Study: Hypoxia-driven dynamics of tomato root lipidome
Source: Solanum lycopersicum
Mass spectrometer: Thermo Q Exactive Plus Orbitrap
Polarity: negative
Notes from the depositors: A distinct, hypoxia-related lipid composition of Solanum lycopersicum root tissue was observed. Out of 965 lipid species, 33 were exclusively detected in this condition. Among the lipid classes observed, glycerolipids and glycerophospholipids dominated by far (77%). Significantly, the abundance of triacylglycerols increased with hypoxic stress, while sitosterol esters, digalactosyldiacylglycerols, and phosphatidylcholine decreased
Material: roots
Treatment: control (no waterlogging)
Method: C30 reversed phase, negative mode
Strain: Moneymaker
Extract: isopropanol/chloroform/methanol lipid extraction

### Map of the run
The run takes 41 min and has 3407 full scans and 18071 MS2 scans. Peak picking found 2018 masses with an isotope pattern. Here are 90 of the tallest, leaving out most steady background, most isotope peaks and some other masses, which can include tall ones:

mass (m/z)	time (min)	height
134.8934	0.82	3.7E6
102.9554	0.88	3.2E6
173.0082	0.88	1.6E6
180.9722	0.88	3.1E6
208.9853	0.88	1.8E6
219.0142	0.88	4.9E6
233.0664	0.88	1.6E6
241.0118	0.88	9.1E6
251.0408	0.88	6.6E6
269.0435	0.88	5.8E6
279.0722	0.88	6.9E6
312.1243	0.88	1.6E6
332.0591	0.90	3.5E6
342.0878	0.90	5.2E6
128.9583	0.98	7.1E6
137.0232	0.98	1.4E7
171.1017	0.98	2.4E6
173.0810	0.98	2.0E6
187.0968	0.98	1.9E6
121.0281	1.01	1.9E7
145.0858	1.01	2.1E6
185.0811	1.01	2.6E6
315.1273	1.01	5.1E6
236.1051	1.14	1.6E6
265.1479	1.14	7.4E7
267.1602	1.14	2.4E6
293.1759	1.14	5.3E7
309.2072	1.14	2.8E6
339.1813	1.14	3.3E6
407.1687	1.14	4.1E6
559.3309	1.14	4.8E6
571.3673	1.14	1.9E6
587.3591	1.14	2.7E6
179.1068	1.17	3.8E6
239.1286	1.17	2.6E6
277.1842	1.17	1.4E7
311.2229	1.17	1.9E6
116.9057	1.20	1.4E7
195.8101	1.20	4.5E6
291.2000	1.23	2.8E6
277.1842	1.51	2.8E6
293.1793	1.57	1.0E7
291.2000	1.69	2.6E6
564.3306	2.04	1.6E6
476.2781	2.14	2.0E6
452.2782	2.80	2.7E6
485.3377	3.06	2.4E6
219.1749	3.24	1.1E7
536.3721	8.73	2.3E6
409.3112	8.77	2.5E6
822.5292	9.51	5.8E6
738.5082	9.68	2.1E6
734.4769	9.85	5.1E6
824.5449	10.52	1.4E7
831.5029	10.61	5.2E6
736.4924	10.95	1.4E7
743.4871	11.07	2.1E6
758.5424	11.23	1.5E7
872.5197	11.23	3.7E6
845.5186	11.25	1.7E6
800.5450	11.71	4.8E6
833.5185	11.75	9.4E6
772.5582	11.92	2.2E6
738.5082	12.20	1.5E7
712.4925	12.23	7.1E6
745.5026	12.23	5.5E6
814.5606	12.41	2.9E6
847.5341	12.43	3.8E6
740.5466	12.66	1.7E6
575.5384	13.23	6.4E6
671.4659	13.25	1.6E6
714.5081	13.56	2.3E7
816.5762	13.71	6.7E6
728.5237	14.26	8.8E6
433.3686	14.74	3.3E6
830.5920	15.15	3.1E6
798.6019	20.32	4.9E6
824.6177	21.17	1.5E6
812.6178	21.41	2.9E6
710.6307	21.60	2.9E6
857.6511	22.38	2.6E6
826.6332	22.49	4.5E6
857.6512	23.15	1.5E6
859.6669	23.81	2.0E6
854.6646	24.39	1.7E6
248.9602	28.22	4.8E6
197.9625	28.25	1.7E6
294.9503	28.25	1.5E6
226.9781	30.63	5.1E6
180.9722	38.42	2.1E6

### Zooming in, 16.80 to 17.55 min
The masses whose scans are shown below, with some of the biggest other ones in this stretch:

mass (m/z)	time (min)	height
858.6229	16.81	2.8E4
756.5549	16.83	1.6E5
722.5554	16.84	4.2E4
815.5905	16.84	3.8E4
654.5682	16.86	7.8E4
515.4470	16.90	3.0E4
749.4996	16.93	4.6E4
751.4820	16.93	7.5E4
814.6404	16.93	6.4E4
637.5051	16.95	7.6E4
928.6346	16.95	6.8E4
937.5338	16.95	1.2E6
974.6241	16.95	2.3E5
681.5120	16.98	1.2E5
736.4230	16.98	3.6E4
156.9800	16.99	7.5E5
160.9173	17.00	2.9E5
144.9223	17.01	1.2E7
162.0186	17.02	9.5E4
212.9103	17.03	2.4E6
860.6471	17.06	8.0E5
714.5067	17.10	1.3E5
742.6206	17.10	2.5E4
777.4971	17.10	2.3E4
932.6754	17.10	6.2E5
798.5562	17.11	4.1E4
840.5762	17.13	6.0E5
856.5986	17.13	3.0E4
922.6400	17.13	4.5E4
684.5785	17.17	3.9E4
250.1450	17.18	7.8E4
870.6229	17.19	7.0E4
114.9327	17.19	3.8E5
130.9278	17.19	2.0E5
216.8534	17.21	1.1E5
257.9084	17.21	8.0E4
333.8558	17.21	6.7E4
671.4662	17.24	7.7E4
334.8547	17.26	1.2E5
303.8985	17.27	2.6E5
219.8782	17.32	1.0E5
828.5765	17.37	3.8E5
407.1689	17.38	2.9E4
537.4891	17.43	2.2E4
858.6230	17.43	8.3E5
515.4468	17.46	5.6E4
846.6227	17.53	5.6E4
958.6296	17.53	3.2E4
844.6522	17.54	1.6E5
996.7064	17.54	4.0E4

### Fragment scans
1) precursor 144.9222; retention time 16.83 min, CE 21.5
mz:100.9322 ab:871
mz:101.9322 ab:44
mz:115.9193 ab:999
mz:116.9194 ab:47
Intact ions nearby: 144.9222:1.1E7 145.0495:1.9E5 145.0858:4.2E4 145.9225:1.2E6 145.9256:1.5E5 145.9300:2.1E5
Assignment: Reads as inorganic or metal-containing ion.

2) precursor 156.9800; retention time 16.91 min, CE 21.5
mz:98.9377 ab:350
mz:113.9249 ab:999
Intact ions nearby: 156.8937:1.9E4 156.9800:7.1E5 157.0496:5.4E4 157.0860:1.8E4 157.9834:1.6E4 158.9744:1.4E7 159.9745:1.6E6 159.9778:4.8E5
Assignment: Reads as inorganic or metal-containing ion.

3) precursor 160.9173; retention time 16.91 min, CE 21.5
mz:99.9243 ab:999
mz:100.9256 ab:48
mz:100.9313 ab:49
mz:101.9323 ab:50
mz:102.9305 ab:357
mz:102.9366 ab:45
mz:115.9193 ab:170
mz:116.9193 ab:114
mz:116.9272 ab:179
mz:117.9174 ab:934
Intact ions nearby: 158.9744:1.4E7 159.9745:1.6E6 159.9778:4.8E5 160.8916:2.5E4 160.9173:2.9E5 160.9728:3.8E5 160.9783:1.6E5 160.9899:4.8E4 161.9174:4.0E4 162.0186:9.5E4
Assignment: Reads as inorganic or metal-containing ion. The spectrum may be mixed.

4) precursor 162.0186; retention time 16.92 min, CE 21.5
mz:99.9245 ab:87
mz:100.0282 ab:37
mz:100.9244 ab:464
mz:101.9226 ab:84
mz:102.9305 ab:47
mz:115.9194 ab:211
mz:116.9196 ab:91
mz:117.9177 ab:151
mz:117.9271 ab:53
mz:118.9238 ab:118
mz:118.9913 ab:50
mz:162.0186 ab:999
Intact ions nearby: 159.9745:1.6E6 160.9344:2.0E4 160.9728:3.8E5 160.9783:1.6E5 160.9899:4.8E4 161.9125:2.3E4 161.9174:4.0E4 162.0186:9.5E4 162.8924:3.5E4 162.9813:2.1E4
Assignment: Reads as inorganic or metal-containing ion.

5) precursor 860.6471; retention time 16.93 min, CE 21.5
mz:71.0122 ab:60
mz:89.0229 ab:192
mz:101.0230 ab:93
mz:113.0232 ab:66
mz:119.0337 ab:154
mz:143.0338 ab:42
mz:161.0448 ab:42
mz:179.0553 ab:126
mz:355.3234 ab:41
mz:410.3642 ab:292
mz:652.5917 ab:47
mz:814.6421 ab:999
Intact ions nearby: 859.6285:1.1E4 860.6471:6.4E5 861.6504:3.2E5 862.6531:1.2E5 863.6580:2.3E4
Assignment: Composition C47H90NO12-; not identified further. Class: Sphingolipids.
Fragment ions:
m/z 161.0448 C6H9O5-
m/z 179.0553 C6H11O6-
m/z 410.3642 C25H48NO3-
m/z 814.6421 C46H88NO10- loss of CH2O2

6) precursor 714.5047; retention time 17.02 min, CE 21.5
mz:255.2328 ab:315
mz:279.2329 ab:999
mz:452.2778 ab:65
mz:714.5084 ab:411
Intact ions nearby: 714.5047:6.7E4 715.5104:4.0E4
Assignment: Likely formula C39H74NO8P ([M-H]-, ion C39H73NO8P-). Class: Glycerophospholipids.
Fragment ions:
m/z 255.2328 C16H31O2-
m/z 279.2329 C18H31O2-
m/z 452.2778 C21H43NO7P-
m/z 714.5084 C39H73NO8P- (precursor)

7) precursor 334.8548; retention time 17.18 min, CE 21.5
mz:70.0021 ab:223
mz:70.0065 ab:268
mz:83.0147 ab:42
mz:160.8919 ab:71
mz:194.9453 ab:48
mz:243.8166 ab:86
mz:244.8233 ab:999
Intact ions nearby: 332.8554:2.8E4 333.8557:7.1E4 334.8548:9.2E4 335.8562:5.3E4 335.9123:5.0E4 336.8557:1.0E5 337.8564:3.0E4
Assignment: Reads as inorganic or metal-containing ion.

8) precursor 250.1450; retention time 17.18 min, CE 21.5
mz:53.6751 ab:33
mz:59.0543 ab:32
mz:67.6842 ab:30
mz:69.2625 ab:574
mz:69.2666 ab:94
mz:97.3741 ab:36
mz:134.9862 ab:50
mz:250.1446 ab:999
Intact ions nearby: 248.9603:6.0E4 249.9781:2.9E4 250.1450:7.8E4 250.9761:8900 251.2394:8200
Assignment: Reads as inorganic or metal-containing ion. This scan alone may not settle the call.

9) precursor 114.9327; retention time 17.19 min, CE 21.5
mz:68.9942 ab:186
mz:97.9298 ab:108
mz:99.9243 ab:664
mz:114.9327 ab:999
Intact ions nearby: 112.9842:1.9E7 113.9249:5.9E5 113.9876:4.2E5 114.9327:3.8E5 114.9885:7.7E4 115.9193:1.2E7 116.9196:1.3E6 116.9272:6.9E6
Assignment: Reads as inorganic or metal-containing ion. This scan alone may not settle the call.

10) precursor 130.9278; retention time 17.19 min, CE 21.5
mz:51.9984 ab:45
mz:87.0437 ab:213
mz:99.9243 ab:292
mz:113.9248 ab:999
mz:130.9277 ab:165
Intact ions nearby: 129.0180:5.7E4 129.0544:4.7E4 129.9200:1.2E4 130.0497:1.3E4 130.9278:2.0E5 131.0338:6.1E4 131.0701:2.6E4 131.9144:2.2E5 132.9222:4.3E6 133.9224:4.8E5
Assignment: Reads as inorganic or metal-containing ion.

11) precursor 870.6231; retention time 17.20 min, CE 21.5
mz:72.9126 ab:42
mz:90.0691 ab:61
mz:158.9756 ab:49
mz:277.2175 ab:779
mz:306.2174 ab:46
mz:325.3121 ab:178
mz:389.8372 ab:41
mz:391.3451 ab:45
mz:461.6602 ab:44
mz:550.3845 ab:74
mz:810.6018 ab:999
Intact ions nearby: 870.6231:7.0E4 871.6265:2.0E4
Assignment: PC 18:3_21:0, C47H88NO8P, [M+HCOO]-; phosphatidylcholine by its class-specific fragments.
Fragment ions:
m/z 277.2175 C18H29O2-
m/z 810.6018 C46H85NO8P- loss of C2H4O2

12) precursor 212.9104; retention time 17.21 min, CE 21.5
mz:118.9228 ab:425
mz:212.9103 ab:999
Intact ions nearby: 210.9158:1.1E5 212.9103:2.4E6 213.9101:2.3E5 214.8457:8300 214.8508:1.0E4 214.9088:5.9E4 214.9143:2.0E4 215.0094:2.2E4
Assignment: Reads as inorganic or metal-containing ion.

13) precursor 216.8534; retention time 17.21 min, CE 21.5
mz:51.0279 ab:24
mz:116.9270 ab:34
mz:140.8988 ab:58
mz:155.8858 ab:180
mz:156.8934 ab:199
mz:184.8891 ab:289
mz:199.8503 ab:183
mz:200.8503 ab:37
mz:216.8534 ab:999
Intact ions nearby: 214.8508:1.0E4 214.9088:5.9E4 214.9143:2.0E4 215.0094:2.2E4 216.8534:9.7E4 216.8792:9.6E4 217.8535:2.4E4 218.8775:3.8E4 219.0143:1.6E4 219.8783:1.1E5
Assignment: Reads as inorganic or metal-containing ion.

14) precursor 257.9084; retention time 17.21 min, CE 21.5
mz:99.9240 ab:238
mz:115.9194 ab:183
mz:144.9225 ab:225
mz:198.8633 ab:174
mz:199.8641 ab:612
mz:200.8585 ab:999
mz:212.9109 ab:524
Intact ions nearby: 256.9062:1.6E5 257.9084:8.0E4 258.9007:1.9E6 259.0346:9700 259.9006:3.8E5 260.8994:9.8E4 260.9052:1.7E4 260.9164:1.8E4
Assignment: Reads as inorganic or metal-containing ion.

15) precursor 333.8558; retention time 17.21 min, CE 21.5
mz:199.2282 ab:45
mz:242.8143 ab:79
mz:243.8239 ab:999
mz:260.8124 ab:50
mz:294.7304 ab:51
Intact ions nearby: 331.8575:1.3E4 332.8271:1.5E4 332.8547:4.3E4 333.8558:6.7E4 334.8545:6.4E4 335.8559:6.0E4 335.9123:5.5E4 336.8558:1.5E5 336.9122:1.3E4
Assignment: Reads as inorganic or metal-containing ion. This scan alone may not settle the call.

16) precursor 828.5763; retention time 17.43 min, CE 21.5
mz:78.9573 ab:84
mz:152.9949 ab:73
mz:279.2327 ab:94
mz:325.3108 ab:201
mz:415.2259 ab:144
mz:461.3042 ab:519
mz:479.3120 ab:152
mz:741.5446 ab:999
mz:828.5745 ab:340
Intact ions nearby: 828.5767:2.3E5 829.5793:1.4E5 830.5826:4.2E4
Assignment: Lipid: PS 18:2_21:0 (C45H84NO10P, [M-H]-).
Fragment ions:
m/z 152.9949 C3H6O5P-
m/z 279.2327 C18H31O2-
m/z 325.3108 C21H41O2-
m/z 415.2259 C21H36O6P-
m/z 461.3042 C24H46O6P-
m/z 741.5446 C42H78O8P- loss of C3H5NO2
m/z 828.5745 C45H83NO10P- (precursor)

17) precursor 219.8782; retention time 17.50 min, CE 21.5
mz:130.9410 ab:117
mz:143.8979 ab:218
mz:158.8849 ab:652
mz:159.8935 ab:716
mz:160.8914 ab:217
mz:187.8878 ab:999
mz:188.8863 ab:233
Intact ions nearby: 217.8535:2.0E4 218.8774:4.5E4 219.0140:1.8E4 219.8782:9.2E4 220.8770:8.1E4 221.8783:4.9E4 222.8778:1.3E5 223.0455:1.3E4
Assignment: Reads as inorganic or metal-containing ion.

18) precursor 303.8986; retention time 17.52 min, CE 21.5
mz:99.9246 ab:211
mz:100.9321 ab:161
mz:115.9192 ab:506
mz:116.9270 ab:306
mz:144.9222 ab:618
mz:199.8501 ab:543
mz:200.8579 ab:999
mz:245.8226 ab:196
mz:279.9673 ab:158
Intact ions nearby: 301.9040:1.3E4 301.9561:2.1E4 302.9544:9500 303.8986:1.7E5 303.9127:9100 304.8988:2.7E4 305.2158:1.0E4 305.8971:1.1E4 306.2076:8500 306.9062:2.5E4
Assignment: Reads as inorganic or metal-containing ion.

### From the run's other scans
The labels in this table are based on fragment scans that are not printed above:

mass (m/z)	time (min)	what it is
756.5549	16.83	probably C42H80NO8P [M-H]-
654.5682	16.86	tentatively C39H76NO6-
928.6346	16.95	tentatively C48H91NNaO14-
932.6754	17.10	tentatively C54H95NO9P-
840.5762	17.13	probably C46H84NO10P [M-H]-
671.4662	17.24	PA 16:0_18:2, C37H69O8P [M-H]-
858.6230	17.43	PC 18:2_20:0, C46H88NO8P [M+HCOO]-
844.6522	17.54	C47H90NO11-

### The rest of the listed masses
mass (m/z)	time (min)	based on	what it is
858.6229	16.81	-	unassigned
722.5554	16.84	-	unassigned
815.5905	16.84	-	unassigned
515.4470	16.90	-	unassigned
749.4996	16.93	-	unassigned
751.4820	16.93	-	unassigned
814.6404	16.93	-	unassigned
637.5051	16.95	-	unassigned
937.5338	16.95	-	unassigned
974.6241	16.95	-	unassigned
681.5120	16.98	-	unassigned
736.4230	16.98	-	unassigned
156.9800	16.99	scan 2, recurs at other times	probably an inorganic or metal-containing ion (perhaps background, or a peak's tail)
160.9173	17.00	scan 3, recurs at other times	probably an inorganic or metal-containing ion (perhaps background, or a peak's tail)
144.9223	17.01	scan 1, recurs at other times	probably an inorganic or metal-containing ion (perhaps background, or a peak's tail)
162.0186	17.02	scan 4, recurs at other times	probably an inorganic or metal-containing ion (perhaps background, or a peak's tail)
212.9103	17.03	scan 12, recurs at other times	probably an inorganic or metal-containing ion (perhaps background, or a peak's tail)
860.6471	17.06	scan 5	C47H90NO12-
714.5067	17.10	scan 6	probably C39H74NO8P [M-H]-
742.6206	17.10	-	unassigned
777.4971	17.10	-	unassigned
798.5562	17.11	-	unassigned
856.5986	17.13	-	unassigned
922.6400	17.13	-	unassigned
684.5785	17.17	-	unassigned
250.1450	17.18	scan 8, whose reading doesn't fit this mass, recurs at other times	unassigned (perhaps background, or a peak's tail)
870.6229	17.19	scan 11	PC 18:3_21:0, C47H88NO8P [M+HCOO]-
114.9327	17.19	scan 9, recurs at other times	probably an inorganic or metal-containing ion (perhaps background, or a peak's tail)
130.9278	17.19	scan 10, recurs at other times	probably an inorganic or metal-containing ion (perhaps background, or a peak's tail)
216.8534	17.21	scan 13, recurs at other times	probably an inorganic or metal-containing ion (perhaps background, or a peak's tail)
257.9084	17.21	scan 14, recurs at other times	probably an inorganic or metal-containing ion (perhaps background, or a peak's tail)
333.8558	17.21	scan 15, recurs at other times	probably an inorganic or metal-containing ion (perhaps background, or a peak's tail)
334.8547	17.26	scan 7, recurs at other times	probably an inorganic or metal-containing ion (perhaps background, or a peak's tail)
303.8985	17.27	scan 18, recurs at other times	probably an inorganic or metal-containing ion (perhaps background, or a peak's tail)
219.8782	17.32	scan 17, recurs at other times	probably an inorganic or metal-containing ion (perhaps background, or a peak's tail)
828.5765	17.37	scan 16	PS 18:2_21:0, C45H84NO10P [M-H]-
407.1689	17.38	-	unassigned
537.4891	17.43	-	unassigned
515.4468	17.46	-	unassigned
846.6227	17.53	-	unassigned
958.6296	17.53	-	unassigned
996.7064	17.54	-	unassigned